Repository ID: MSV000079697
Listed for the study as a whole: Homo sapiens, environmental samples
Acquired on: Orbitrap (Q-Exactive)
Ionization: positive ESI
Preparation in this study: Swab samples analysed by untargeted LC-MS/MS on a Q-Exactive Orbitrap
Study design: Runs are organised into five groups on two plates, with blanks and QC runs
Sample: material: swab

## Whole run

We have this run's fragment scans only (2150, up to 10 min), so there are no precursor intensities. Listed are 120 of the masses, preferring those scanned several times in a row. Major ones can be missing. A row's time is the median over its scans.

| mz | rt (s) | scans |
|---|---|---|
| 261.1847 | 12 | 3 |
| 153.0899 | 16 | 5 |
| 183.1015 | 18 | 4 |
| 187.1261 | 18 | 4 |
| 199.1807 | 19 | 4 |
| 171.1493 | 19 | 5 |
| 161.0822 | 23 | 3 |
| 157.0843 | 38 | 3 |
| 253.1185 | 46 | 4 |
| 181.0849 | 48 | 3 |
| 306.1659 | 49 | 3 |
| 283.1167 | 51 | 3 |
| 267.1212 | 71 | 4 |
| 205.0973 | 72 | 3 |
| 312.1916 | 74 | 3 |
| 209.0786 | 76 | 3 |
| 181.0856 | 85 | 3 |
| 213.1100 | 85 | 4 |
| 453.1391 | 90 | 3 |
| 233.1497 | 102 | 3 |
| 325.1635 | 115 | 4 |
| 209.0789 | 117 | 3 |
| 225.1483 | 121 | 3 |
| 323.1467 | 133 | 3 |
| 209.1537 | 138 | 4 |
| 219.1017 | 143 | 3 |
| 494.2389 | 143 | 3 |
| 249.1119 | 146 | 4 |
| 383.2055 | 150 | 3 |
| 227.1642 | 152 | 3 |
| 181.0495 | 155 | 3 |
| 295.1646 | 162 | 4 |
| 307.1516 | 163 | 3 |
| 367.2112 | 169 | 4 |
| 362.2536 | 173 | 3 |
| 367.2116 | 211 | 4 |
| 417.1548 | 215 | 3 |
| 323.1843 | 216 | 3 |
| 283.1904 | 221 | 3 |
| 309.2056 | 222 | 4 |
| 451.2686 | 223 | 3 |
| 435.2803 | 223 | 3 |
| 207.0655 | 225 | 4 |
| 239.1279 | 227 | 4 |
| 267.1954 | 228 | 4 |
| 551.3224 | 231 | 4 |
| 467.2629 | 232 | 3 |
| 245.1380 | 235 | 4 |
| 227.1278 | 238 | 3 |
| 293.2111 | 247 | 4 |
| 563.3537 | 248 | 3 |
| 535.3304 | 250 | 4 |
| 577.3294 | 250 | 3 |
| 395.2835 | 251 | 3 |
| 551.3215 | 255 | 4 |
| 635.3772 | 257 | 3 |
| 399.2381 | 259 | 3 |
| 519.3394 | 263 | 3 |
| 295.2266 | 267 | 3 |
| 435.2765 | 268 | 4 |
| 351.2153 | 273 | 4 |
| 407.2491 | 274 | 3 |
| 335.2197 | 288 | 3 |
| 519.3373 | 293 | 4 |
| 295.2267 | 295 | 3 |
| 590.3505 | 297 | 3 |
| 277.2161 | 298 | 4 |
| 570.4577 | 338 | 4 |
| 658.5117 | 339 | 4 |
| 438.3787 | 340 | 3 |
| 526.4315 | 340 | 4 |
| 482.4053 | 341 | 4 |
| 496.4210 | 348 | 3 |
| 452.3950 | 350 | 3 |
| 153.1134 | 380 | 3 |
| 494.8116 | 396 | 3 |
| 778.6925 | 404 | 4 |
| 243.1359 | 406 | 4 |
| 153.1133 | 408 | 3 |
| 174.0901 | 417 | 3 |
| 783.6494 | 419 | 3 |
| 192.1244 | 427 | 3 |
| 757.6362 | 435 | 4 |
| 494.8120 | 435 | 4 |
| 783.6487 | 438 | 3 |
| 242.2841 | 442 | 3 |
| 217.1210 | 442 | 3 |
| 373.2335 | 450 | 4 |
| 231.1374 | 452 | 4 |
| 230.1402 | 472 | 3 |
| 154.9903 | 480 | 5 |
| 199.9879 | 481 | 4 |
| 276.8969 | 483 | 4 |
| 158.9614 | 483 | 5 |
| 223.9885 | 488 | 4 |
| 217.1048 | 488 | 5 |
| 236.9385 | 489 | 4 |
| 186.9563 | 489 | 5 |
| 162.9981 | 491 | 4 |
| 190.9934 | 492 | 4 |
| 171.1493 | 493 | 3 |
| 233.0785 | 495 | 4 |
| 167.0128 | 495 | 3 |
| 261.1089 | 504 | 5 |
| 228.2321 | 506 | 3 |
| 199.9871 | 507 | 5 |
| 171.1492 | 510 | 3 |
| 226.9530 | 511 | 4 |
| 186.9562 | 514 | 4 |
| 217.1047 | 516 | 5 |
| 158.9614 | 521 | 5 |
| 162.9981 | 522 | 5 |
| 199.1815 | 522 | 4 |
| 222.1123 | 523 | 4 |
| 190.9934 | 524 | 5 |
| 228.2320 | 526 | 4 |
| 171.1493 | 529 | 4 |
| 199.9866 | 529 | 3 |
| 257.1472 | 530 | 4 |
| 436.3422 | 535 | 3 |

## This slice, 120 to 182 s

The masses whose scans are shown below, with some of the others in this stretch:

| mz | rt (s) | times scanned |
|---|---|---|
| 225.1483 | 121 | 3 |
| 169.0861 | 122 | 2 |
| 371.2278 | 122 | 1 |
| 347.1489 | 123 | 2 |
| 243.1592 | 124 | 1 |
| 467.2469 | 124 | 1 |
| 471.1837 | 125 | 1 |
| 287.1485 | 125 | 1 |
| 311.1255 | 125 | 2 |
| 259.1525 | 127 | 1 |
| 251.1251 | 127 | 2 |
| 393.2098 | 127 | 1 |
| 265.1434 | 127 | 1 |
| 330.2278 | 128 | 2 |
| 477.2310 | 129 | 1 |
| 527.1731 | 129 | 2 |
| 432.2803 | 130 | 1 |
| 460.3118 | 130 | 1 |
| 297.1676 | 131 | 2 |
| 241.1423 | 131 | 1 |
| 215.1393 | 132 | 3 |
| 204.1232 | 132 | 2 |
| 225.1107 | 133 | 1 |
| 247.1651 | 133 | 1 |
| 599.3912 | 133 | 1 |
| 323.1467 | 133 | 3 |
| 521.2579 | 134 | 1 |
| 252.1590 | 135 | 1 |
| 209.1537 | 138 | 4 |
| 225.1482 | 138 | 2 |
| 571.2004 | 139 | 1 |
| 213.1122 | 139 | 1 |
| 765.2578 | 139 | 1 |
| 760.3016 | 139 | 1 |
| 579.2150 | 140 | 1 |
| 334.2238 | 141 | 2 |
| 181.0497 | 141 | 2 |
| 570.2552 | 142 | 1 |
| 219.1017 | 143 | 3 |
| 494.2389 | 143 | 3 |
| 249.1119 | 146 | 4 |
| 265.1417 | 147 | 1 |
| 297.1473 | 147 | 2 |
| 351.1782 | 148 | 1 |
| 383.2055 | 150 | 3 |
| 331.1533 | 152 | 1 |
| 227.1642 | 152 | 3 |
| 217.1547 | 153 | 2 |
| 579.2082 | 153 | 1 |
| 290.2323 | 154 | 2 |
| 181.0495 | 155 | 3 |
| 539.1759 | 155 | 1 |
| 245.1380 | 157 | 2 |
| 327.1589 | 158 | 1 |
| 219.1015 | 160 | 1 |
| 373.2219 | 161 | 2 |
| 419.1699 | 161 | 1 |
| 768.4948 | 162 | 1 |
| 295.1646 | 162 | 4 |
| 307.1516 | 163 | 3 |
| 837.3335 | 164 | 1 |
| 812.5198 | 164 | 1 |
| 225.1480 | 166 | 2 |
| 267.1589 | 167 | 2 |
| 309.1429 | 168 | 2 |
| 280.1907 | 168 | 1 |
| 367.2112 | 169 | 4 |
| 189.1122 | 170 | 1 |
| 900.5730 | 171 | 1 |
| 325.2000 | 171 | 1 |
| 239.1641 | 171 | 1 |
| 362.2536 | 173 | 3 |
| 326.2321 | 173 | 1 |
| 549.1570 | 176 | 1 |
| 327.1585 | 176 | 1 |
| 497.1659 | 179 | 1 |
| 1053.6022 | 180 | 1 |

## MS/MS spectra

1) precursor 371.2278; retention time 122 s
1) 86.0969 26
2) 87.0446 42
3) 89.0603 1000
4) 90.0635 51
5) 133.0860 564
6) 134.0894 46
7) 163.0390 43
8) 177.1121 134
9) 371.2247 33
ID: [M+H]+ of C16H34O9: Octaethylene glycol, OCCOCCOCCOCCOCCOCCOCCOCCO.
Annotated peaks:
87.0446 C4H7O2+
89.0603 C4H9O2+
133.0860 C6H13O3+
163.0390 C9H7O3+
177.1121 C8H17O4+
371.2247 precursor
Possible structures for C16H34O9 [M+H]+ (probability):
Octaethylene glycol, OCCOCCOCCOCCOCCOCCOCCOCCO, p=0.92
none of these, p=0.08

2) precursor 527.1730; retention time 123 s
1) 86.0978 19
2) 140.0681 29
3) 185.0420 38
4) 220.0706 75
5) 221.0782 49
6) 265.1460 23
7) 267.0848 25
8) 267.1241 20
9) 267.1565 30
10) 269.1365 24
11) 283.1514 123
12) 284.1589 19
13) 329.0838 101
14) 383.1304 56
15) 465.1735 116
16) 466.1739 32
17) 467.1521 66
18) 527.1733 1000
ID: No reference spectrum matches. Formula: undetermined. Losses from the precursor: C2H4O2 to 467.1521.

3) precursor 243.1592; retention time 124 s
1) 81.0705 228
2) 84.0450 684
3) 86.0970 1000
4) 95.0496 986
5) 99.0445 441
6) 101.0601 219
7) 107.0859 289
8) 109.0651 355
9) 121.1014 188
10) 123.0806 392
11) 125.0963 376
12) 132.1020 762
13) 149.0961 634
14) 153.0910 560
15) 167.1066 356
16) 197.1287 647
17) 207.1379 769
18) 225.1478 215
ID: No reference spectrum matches. Formula: undetermined. Losses from the precursor: H2O to 225.1478, 2 H2O to 207.1379. Low-mass fragments fit 121.1014 C9H13+, 109.0651 C7H9O+, 107.0859 C8H11+, 101.0601 C5H9O2+, 99.0445 C5H7O2+, 95.0496 C6H7O+, 86.0970 C5H12N+, 81.0705 C6H9+.

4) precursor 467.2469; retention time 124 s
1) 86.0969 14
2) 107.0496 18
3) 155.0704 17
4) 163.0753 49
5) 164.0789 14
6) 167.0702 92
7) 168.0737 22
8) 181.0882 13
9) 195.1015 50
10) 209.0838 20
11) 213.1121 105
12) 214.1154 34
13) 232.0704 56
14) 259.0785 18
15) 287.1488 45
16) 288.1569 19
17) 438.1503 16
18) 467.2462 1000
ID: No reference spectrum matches. Formula: undetermined. Low-mass fragments fit 155.0704 C8H11O3+, 107.0496 C7H7O+, 86.0969 C5H12N+.

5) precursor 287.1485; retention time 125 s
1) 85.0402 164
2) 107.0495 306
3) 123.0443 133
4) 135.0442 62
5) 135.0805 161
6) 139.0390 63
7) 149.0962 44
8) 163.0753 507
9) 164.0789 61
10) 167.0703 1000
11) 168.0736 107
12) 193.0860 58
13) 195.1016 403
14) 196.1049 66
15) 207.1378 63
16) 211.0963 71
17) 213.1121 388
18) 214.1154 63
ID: C14H23O6+; most likely C14H22O6 as [M+H]+. No structure assigned.
Annotated peaks:
107.0495 C7H7O+
123.0443 C7H7O2+
135.0442 C8H7O2+
139.0390 C7H7O3+
149.0962 C10H13O+
167.0703 C9H11O3+
193.0860 C11H13O3+
195.1016 C11H15O3+ loss of C3H8O3
207.1378 C13H19O2+ loss of CH4O4
211.0963 C11H15O4+ loss of C3H8O2
213.1121 C11H17O4+ loss of C3H6O2
Possible structures for C14H22O6 [M+H]+ (probability):
COc1cc(CCCO)cc(OC)c1OC(CO)CO, p=0.14
none of these, p=0.86

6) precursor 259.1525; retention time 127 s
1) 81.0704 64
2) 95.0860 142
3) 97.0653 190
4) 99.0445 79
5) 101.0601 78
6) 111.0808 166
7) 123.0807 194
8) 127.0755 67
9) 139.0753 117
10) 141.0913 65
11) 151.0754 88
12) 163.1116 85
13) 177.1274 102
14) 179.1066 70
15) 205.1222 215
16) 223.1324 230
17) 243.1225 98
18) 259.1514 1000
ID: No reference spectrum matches. Formula: undetermined. Losses from the precursor: 2 H2O to 223.1324. Low-mass fragments fit 141.0913 C8H13O2+, 127.0755 C7H11O2+, 111.0808 C7H11O+, 101.0601 C5H9O2+, 97.0653 C6H9O+, 95.0860 C7H11+, 81.0704 C6H9+.

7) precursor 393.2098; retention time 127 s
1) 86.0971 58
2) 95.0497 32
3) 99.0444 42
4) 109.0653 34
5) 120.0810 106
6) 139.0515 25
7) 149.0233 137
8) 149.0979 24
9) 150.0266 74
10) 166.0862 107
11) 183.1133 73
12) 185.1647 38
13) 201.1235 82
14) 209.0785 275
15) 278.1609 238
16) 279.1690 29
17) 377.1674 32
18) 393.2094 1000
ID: Comes out with scan 1, and the two masses fit one molecule, C16H34O9, as [M+H]+ there and [M+Na]+ here. Without that clue: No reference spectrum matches. Formula: undetermined. Low-mass fragments fit 120.0810 C8H10N+, 109.0653 C7H9O+, 99.0444 C5H7O2+, 95.0497 C6H7O+, 86.0971 C5H12N+.

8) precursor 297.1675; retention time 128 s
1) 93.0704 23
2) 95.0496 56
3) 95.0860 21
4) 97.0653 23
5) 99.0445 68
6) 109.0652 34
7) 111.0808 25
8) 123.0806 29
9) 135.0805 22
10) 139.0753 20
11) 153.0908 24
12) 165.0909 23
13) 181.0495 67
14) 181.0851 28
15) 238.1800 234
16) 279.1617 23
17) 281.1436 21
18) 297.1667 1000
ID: Tentative composition C14H26NaO5+. This spectrum alone may not be enough to confirm it.

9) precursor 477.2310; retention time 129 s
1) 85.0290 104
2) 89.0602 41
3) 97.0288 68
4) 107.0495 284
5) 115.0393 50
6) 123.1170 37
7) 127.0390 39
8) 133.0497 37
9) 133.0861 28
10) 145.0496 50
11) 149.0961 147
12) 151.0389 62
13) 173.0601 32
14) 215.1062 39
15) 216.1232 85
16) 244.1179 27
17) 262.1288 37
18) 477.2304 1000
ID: Tentative composition C20H38NaO11+. This ion alone may not settle the call.
Annotated peaks:
85.0290 C4H5O2+
89.0602 C4H9O2+
97.0288 C5H5O2+
107.0495 C7H7O+
115.0393 C5H7O3+
123.1170 C9H15+
127.0390 C6H7O3+
133.0497 C5H9O4+
133.0861 C6H13O3+
145.0496 C6H9O4+
149.0961 C10H13O+
151.0389 C8H7O3+
173.0601 C11H9O2+
215.1062 C14H15O2+
477.2304 precursor

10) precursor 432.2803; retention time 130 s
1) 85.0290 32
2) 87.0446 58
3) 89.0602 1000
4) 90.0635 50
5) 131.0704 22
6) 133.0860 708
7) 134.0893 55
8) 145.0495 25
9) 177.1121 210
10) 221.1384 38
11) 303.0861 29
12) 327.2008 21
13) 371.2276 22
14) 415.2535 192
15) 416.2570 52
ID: [M+NH4]+ of C18H38O10, probably Nonaethylene glycol, OCCOCCOCCOCCOCCOCCOCCOCCOCCO. Likely class: Organooxygen compounds.
Annotated peaks:
87.0446 C4H7O2+
89.0602 C4H9O2+
133.0860 C6H13O3+
177.1121 C8H17O4+
415.2535 C18H39O10+ loss of NH3
Possible structures for C18H38O10 [M+NH4]+ (probability):
Nonaethylene glycol, OCCOCCOCCOCCOCCOCCOCCOCCOCCO, p=0.88
none of these, p=0.12

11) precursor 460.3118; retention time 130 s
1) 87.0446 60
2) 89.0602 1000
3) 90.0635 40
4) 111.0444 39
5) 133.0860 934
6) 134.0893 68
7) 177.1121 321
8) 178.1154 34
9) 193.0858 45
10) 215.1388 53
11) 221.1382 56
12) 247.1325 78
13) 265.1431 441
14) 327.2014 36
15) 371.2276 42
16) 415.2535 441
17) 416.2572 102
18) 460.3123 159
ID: [M+NH4]+ of C20H42O10; best candidate, uncertain: PEG-10EO, CCOCCOCCOCCOCCOCCOCCOCCOCCOCCO. Likely class: Organooxygen compounds.
Annotated peaks:
87.0446 C4H7O2+
89.0602 C4H9O2+
133.0860 C6H13O3+
177.1121 C8H17O4+
193.0858 C11H13O3+
221.1382 C10H21O5+
247.1325 C15H19O3+
371.2276 C16H35O9+ loss of C4H11NO
415.2535 C18H39O10+ loss of C2H7N
460.3123 precursor
Possible structures for C20H42O10 [M+NH4]+ (probability):
PEG-10EO, CCOCCOCCOCCOCCOCCOCCOCCOCCOCCO, p=0.53
none of these, p=0.47

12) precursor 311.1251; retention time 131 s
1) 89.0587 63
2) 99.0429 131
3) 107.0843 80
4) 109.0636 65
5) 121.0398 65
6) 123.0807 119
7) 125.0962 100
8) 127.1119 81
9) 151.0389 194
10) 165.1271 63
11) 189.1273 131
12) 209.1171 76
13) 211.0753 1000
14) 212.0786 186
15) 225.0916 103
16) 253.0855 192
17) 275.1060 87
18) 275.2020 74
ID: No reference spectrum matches. Formula: undetermined. Low-mass fragments fit 127.1119 C8H15O+.

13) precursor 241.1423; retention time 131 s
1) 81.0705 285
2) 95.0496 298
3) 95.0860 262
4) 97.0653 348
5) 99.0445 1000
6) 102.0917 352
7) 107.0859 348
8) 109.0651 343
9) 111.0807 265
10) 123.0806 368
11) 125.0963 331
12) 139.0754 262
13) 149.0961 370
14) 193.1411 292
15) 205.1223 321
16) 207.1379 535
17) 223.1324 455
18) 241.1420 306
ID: C13H21O4+; most likely C13H20O4 as [M+H]+. No structure assigned.
Annotated peaks:
81.0705 C6H9+
95.0496 C6H7O+
95.0860 C7H11+
97.0653 C6H9O+
99.0445 C5H7O2+
107.0859 C8H11+
109.0651 C7H9O+
111.0807 C7H11O+
139.0754 C8H11O2+
149.0961 C10H13O+ loss of C3H8O3
205.1223 C13H17O2+ loss of 2 H2O
223.1324 C13H19O3+ loss of H2O
241.1420 precursor

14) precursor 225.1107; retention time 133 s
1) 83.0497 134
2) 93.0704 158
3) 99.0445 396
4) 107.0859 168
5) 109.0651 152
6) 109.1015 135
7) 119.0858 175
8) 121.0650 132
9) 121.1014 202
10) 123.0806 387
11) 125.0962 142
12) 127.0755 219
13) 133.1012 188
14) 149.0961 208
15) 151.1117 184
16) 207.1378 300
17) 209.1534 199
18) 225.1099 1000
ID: Tentative composition C10H18NaO4+. This spectrum alone may not be enough to confirm it.
Annotated peaks:
83.0497 C5H7O+
93.0704 C7H9+
99.0445 C5H7O2+
107.0859 C8H11+
109.0651 C7H9O+
109.1015 C8H13+
119.0858 C9H11+
121.0650 C8H9O+
121.1014 C9H13+
127.0755 C7H11O2+ loss of C3H7NaO2
133.1012 C10H13+
149.0961 C10H13O+
151.1117 C10H15O+
225.1099 precursor

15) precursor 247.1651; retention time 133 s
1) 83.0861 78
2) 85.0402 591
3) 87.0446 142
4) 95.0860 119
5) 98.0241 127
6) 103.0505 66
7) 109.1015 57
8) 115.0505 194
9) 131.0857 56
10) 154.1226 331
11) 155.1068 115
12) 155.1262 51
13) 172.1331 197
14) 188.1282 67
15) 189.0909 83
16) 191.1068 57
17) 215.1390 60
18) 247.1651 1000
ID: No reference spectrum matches. Ranked ion formulas (unconfirmed): C11H23N2O4+ 0.50. Under C11H23N2O4+: assigned product ions: 215.1390 C10H19N2O3+, 188.1282 C9H18NO3+, 172.1331 C9H18NO2+, 155.1068 C9H15O2+, 154.1226 C9H16NO+, 131.0857 C10H11+, 115.0505 C4H7N2O2+, 109.1015 C8H13+, 103.0505 C3H7N2O2+, 98.0241 C4H4NO2+, 95.0860 C7H11+, 85.0402 C3H5N2O+, 83.0861 C6H11+. Losses from the precursor: CH4O to 215.1390, C2H5NO2 to 172.1331.

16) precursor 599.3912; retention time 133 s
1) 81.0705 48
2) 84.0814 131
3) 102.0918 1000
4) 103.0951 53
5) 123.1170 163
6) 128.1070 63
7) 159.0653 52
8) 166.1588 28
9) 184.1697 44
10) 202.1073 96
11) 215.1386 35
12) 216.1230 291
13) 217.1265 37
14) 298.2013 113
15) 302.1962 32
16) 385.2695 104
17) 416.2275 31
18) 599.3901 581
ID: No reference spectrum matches. Ranked ion formulas (unconfirmed): C31H55N2O9+ 0.39. Low-mass fragments fit 128.1070 C7H14NO+, 123.1170 C9H15+, 102.0918 C5H12NO+, 84.0814 C5H10N+.

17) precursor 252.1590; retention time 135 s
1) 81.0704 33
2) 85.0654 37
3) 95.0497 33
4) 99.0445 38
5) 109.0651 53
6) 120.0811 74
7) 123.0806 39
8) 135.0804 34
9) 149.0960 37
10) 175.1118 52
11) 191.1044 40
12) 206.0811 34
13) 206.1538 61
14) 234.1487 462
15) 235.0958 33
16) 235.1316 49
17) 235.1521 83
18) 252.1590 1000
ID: The ion is C14H22NO3+.
Annotated peaks:
81.0704 C6H9+
85.0654 C5H9O+
95.0497 C6H7O+
99.0445 C5H7O2+
109.0651 C7H9O+
120.0811 C8H10N+
149.0960 C10H13O+
175.1118 C12H15O+ loss of C2H7NO2
206.1538 C13H20NO+ loss of CH2O2
234.1487 C14H20NO2+ loss of H2O
252.1590 precursor

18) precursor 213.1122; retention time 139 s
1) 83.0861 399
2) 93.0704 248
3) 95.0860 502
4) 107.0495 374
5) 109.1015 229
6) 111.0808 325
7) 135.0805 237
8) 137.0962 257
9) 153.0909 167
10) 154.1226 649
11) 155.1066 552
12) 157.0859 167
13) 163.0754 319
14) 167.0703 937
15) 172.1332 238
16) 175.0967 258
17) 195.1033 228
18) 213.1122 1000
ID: The ion is C11H17O4+.
Annotated peaks:
83.0861 C6H11+
93.0704 C7H9+
95.0860 C7H11+
107.0495 C7H7O+
109.1015 C8H13+
111.0808 C7H11O+
137.0962 C9H13O+ loss of C2H4O3
153.0909 C9H13O2+ loss of C2H4O2
155.1066 C9H15O2+ loss of C2H2O2
157.0859 C8H13O3+ loss of C3H4O
163.0754 C10H11O2+
167.0703 C9H11O3+ loss of C2H6O
175.0967 C8H15O4+ loss of C3H2
213.1122 precursor

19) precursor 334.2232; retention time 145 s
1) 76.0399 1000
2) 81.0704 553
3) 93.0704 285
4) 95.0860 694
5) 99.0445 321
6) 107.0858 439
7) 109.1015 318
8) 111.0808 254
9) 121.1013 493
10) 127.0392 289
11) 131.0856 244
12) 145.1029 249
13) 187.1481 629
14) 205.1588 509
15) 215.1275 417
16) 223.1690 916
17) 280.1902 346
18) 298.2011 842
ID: C16H32NO6+; most likely C16H31NO6 as [M+H]+. No structure assigned.
Annotated peaks:
76.0399 C2H6NO2+
81.0704 C6H9+
93.0704 C7H9+
95.0860 C7H11+
99.0445 C5H7O2+
107.0858 C8H11+
109.1015 C8H13+
111.0808 C7H11O+
121.1013 C9H13+
127.0392 C6H7O3+
131.0856 C10H11+
187.1481 C14H19+
205.1588 C14H21O+
215.1275 C11H19O4+
223.1690 C14H23O2+
280.1902 C16H26NO3+ loss of 3 H2O
298.2011 C16H28NO4+ loss of 2 H2O
Possible structures for C16H31NO6 [M+H]+ (probability):
O=C(O)CNC(=O)CCCCCCCC(O)C(O)CCCCO (in silico), p=0.13
none of these, p=0.87

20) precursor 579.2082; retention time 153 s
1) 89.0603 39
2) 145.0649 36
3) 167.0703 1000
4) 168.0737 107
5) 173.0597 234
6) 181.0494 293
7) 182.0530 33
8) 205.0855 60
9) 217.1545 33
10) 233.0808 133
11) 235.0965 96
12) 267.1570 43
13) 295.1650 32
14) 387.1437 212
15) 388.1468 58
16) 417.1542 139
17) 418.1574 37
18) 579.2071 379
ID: The ion is C28H35O13+.
Annotated peaks:
167.0703 C9H11O3+
173.0597 C11H9O2+
181.0494 C9H9O4+
205.0855 C12H13O3+
233.0808 C13H13O4+
235.0965 C13H15O4+
387.1437 C21H23O7+
417.1542 C22H25O8+
579.2071 precursor
Possible structures for C28H36O14 [M+H-H2O]+ (probability):
COc1cc(C2OCC3(OC4OC(CO)C(O)C(O)C4O)C(c4cc(OC)c(O)c(OC)c4)OCC23)cc(OC)c1O, p=0.15
none of these, p=0.85

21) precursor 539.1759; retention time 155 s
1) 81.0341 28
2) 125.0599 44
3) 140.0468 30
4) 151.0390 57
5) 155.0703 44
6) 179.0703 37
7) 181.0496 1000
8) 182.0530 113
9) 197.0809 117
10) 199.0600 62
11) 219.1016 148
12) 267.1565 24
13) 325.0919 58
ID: C25H31O13+; most likely C25H30O13 as [M+H]+. No structure assigned.
Annotated peaks:
125.0599 C7H9O2+
151.0390 C8H7O3+
155.0703 C8H11O3+
181.0496 C9H9O4+
197.0809 C10H13O4+
199.0600 C9H11O5+
219.1016 C13H15O3+
325.0919 C15H17O8+
Possible structures for C25H30O13 [M+H]+ (probability):
COc1cc(C(=O)CCO)ccc1OC1OC(COC(=O)c2cc(OC)c(O)c(OC)c2)C(O)C(O)C1O (in silico), p=0.09
COc1cc(C(=O)CCOC2OC(COC(=O)c3cc(OC)c(O)c(OC)c3)C(O)C(O)C2O)ccc1O (in silico), p=0.03
none of these, p=0.88

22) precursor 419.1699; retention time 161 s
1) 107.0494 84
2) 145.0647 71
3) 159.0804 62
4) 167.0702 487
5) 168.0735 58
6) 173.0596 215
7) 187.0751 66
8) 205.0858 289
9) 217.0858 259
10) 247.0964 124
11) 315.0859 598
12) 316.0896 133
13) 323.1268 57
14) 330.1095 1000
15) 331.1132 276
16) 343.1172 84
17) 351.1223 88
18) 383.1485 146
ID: [M+H]+ of C22H26O8; probably syringaresinol, COc1cc(C2OCC3C(c4cc(OC)c(O)c(OC)c4)OCC23)cc(OC)c1O or a near isomer.
Annotated peaks:
107.0494 C7H7O+
145.0647 C10H9O+
159.0804 C11H11O+
167.0702 C9H11O3+
173.0596 C11H9O2+
187.0751 C12H11O2+
205.0858 C12H13O3+
217.0858 C13H13O3+
247.0964 C14H15O4+
315.0859 C17H15O6+
323.1268 C20H19O4+
330.1095 C18H18O6+•
343.1172 C19H19O6+ loss of C3H8O2
351.1223 C21H19O5+
383.1485 C22H23O6+ loss of 2 H2O
Possible structures for C22H26O8 [M+H]+ (probability):
syringaresinol, COc1cc(C2OCC3C(c4cc(OC)c(O)c(OC)c4)OCC23)cc(OC)c1O, p=0.44
none of these, p=0.56

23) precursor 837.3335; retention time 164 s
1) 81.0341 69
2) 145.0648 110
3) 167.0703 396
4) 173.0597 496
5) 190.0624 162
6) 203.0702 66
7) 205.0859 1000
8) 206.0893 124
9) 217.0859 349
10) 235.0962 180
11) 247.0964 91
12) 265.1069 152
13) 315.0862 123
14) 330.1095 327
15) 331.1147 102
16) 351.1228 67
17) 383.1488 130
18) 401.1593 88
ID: Elutes with scan 22, and together they fit one molecule, C22H26O8, as [M+H]+ there and [2M+H]+ here. The ion is then C44H53O16+.
Annotated peaks:
81.0341 C5H5O+
145.0648 C10H9O+
167.0703 C9H11O3+
173.0597 C11H9O2+
190.0624 C11H10O3+•
203.0702 C12H11O3+
205.0859 C12H13O3+
217.0859 C13H13O3+
235.0962 C13H15O4+
247.0964 C14H15O4+
265.1069 C14H17O5+
315.0862 C17H15O6+
330.1095 C18H18O6+•
351.1228 C21H19O5+
383.1488 C22H23O6+
401.1593 C22H25O7+

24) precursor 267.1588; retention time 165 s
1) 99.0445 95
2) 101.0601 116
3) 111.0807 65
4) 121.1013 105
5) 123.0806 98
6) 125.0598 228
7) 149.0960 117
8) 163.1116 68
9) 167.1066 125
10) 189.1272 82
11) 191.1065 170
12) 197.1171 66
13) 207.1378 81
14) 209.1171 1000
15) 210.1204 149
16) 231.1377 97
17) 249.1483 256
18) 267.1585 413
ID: The ion is C15H23O4+.
Annotated peaks:
99.0445 C5H7O2+
101.0601 C5H9O2+
111.0807 C7H11O+
121.1013 C9H13+
125.0598 C7H9O2+
149.0960 C10H13O+
163.1116 C11H15O+
167.1066 C10H15O2+
189.1272 C13H17O+ loss of C2H6O3
191.1065 C12H15O2+ loss of C3H8O2
197.1171 C11H17O3+ loss of C4H6O
207.1378 C13H19O2+ loss of C2H4O2
209.1171 C12H17O3+ loss of C3H6O
231.1377 C15H19O2+ loss of 2 H2O
249.1483 C15H21O3+ loss of H2O
267.1585 precursor

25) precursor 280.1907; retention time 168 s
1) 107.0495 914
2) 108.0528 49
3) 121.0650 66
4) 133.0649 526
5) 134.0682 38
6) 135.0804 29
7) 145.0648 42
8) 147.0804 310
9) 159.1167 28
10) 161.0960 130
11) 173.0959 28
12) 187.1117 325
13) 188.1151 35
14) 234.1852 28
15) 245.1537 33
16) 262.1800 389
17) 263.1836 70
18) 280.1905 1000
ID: The ion is C16H26NO3+.
Annotated peaks:
107.0495 C7H7O+
121.0650 C8H9O+
133.0649 C9H9O+
145.0648 C10H9O+
147.0804 C10H11O+
161.0960 C11H13O+
187.1117 C13H15O+
262.1800 C16H24NO2+ loss of H2O
280.1905 precursor

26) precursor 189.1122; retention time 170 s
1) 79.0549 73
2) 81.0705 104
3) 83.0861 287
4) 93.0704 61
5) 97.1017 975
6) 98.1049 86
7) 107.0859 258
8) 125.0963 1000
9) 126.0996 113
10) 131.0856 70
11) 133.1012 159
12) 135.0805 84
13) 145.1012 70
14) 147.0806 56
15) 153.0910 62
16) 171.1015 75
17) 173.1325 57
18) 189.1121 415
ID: C9H17O4+; most likely C9H16O4 as [M+H]+. No structure assigned. Likely class: Fatty Acyls.
Annotated peaks:
79.0549 C6H7+
81.0705 C6H9+
83.0861 C6H11+
93.0704 C7H9+
97.1017 C7H13+ loss of C2H4O4
107.0859 C8H11+
153.0910 C9H13O2+ loss of 2 H2O
171.1015 C9H15O3+ loss of H2O
189.1121 precursor
Possible structures for C9H16O4 [M+H]+ (probability):
Azelaic acid, O=C(O)CCCCCCCC(=O)O, p=0.49
3-ethylheptanedioic acid, CCC(CCCC(=O)O)CC(=O)O, p=0.03
3,4-dimethylheptanedioic acid, CC(CCC(=O)O)C(C)CC(=O)O, p=0.03
none of these, p=0.45

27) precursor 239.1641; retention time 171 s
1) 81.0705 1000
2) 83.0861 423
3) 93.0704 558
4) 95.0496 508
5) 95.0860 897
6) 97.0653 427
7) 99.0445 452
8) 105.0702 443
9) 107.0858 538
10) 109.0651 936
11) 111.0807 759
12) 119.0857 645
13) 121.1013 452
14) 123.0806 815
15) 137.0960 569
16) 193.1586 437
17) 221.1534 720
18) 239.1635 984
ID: The ion is C14H23O3+.
Annotated peaks:
81.0705 C6H9+
83.0861 C6H11+
93.0704 C7H9+
95.0496 C6H7O+
95.0860 C7H11+
97.0653 C6H9O+
99.0445 C5H7O2+
105.0702 C8H9+
107.0858 C8H11+
109.0651 C7H9O+
111.0807 C7H11O+
119.0857 C9H11+
121.1013 C9H13+
137.0960 C9H13O+
193.1586 C13H21O+ loss of CH2O2
221.1534 C14H21O2+ loss of H2O
239.1635 precursor

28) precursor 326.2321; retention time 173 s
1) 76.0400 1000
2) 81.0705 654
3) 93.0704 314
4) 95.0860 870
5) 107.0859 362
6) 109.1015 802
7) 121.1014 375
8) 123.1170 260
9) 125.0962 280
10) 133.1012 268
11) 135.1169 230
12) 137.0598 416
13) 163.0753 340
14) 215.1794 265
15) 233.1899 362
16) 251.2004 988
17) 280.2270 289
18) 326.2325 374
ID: The ion is C18H32NO4+.
Annotated peaks:
76.0400 C2H6NO2+
81.0705 C6H9+
93.0704 C7H9+
95.0860 C7H11+
107.0859 C8H11+
109.1015 C8H13+
121.1014 C9H13+
123.1170 C9H15+
133.1012 C10H13+
135.1169 C10H15+
137.0598 C8H9O2+
163.0753 C10H11O2+
215.1794 C16H23+
233.1899 C16H25O+ loss of C2H7NO3
251.2004 C16H27O2+ loss of C2H5NO2
280.2270 C17H30NO2+ loss of CH2O2
326.2325 precursor

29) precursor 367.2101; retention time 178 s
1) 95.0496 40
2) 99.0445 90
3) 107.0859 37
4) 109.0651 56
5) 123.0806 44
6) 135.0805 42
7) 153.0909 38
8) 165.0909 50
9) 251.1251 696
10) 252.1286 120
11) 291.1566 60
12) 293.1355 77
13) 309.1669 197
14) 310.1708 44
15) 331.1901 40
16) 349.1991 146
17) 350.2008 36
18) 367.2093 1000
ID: The ion is C18H32NaO6+. This ion alone may not settle the call.
Annotated peaks:
95.0496 C6H7O+
99.0445 C5H7O2+
107.0859 C8H11+
109.0651 C7H9O+
153.0909 C9H13O2+
165.0909 C10H13O2+
251.1251 C12H20NaO4+
291.1566 C15H24NaO4+ loss of C3H8O2
293.1355 C14H22NaO5+ loss of C4H10O
309.1669 C15H26NaO5+ loss of C3H6O
349.1991 C18H30NaO5+ loss of H2O
367.2093 precursor

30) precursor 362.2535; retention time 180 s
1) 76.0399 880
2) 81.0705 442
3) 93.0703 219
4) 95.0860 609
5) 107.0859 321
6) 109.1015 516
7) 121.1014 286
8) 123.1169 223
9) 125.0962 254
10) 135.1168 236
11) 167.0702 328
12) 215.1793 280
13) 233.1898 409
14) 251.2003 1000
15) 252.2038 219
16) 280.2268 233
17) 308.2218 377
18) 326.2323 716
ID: C18H36NO6+; most likely C18H35NO6 as [M+H]+. No structure assigned.
Annotated peaks:
76.0399 C2H6NO2+
81.0705 C6H9+
93.0703 C7H9+
95.0860 C7H11+
107.0859 C8H11+
109.1015 C8H13+
121.1014 C9H13+
123.1169 C9H15+
135.1168 C10H15+
167.0702 C9H11O3+
215.1793 C16H23+
233.1898 C16H25O+
251.2003 C16H27O2+
280.2268 C17H30NO2+
308.2218 C18H30NO3+ loss of 3 H2O
326.2323 C18H32NO4+ loss of 2 H2O
Possible structures for C18H35NO6 [M+H]+ (probability):
O=C(O)CNC(=O)CCCCCCCC(O)C(O)CCCCCCO (in silico), p=0.16
none of these, p=0.84

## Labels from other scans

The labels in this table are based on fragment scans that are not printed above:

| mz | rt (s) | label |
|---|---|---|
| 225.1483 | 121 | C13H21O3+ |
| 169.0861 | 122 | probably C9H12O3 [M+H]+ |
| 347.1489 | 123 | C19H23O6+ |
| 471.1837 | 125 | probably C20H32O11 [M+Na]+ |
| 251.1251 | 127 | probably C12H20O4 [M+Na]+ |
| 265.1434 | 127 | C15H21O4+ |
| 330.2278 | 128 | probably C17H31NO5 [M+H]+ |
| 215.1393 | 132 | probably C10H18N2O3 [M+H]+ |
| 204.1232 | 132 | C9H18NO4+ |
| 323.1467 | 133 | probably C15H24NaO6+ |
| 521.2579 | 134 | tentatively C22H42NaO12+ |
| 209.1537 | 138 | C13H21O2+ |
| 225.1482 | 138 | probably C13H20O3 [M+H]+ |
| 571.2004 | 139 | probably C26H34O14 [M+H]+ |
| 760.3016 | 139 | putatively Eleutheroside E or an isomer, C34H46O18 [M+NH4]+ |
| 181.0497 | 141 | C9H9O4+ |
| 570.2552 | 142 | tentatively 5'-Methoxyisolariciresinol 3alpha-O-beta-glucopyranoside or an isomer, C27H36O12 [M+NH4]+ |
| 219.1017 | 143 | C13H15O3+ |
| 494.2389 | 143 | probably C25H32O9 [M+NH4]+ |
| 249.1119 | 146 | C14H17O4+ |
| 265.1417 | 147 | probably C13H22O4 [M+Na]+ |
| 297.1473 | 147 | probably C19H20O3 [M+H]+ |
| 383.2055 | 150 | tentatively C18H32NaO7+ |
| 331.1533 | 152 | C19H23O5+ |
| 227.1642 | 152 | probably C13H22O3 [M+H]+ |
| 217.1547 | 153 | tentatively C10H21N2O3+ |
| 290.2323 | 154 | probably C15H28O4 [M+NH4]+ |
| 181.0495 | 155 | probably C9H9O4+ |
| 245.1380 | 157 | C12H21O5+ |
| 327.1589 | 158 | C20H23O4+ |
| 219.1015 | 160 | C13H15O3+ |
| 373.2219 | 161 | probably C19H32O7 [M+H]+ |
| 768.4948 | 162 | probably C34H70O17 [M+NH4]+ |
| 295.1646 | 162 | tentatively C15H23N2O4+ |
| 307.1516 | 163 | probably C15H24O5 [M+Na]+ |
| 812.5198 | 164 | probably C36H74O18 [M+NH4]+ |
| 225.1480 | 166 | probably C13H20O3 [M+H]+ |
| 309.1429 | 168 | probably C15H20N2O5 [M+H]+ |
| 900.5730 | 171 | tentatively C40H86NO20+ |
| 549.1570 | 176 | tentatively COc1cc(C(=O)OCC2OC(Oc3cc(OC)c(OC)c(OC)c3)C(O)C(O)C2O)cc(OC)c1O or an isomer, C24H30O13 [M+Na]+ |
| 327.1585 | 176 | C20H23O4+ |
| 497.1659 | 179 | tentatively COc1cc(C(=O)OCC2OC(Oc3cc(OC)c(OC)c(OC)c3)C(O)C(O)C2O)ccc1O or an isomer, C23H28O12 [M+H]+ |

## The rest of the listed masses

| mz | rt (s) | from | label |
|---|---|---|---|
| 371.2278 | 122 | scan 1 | Octaethylene glycol, C16H34O9 [M+H]+, usually a lab contaminant |
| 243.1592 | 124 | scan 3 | unlabelled |
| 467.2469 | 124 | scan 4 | unlabelled |
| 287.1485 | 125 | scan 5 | probably C14H22O6 [M+H]+ |
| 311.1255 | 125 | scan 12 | unlabelled |
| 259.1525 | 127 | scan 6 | unlabelled |
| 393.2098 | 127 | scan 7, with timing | probably [M+Na]+ of the molecule that gives 371.2278 (Octaethylene glycol), usually a lab contaminant |
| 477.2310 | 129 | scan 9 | tentatively C20H38NaO11+ |
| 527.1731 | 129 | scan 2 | unlabelled |
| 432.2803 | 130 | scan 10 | likely Nonaethylene glycol, C18H38O10 [M+NH4]+, usually a lab contaminant |
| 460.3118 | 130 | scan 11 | tentatively PEG-10EO, C20H42O10 [M+NH4]+, usually a lab contaminant |
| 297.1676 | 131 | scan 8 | tentatively C14H26NaO5+ |
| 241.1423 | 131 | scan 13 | probably C13H20O4 [M+H]+ |
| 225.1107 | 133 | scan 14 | tentatively C10H18NaO4+ |
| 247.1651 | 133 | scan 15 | unlabelled |
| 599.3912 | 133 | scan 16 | unlabelled |
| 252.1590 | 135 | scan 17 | C14H22NO3+ |
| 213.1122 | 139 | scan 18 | C11H17O4+ |
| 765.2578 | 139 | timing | probably [M+Na]+ of the molecule that gives 760.3016 (putatively Eleutheroside E or an isomer) |
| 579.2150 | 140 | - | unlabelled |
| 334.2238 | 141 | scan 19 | probably C16H31NO6 [M+H]+ |
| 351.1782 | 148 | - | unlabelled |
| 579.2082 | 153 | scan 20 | C28H35O13+ |
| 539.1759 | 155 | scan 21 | probably C25H30O13 [M+H]+ |
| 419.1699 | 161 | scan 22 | likely syringaresinol or an isomer, C22H26O8 [M+H]+ |
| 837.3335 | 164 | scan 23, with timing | probably [2M+H]+ of the molecule that gives 419.1699 (likely syringaresinol or an isomer) |
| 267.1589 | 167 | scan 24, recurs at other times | C15H23O4+ (perhaps background, or a peak's tail) |
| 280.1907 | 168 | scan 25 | C16H26NO3+ |
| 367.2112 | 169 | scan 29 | probably C18H32NaO6+ |
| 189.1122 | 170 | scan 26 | probably C9H16O4 [M+H]+ |
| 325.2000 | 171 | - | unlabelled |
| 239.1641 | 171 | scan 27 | C14H23O3+ |
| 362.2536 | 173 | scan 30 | probably C18H35NO6 [M+H]+ |
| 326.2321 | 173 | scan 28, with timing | probably [M+H-2H2O]+ of the molecule that gives 362.2536 (C18H35NO6) |
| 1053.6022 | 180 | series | likely a PEG-type polymer or detergent, one of a series with steps of C2H4O |

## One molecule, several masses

- At 122 s, 2 masses probably come from one molecule, Octaethylene glycol (C16H34O9), usually a lab contaminant: 371.2278 [M+H]+ and 393.2098 [M+Na]+.
- At 139 s, 2 masses probably come from one molecule, putatively Eleutheroside E or an isomer (C34H46O18): 760.3016 [M+NH4]+ and 765.2578 [M+Na]+.
- At 161 s, 2 masses probably come from one molecule, likely syringaresinol or an isomer (C22H26O8): 419.1699 [M+H]+ and 837.3335 [2M+H]+.
- At 173 s, 2 masses probably come from one molecule, C18H35NO6: 362.2536 [M+H]+ and 326.2321 [M+H-2H2O]+.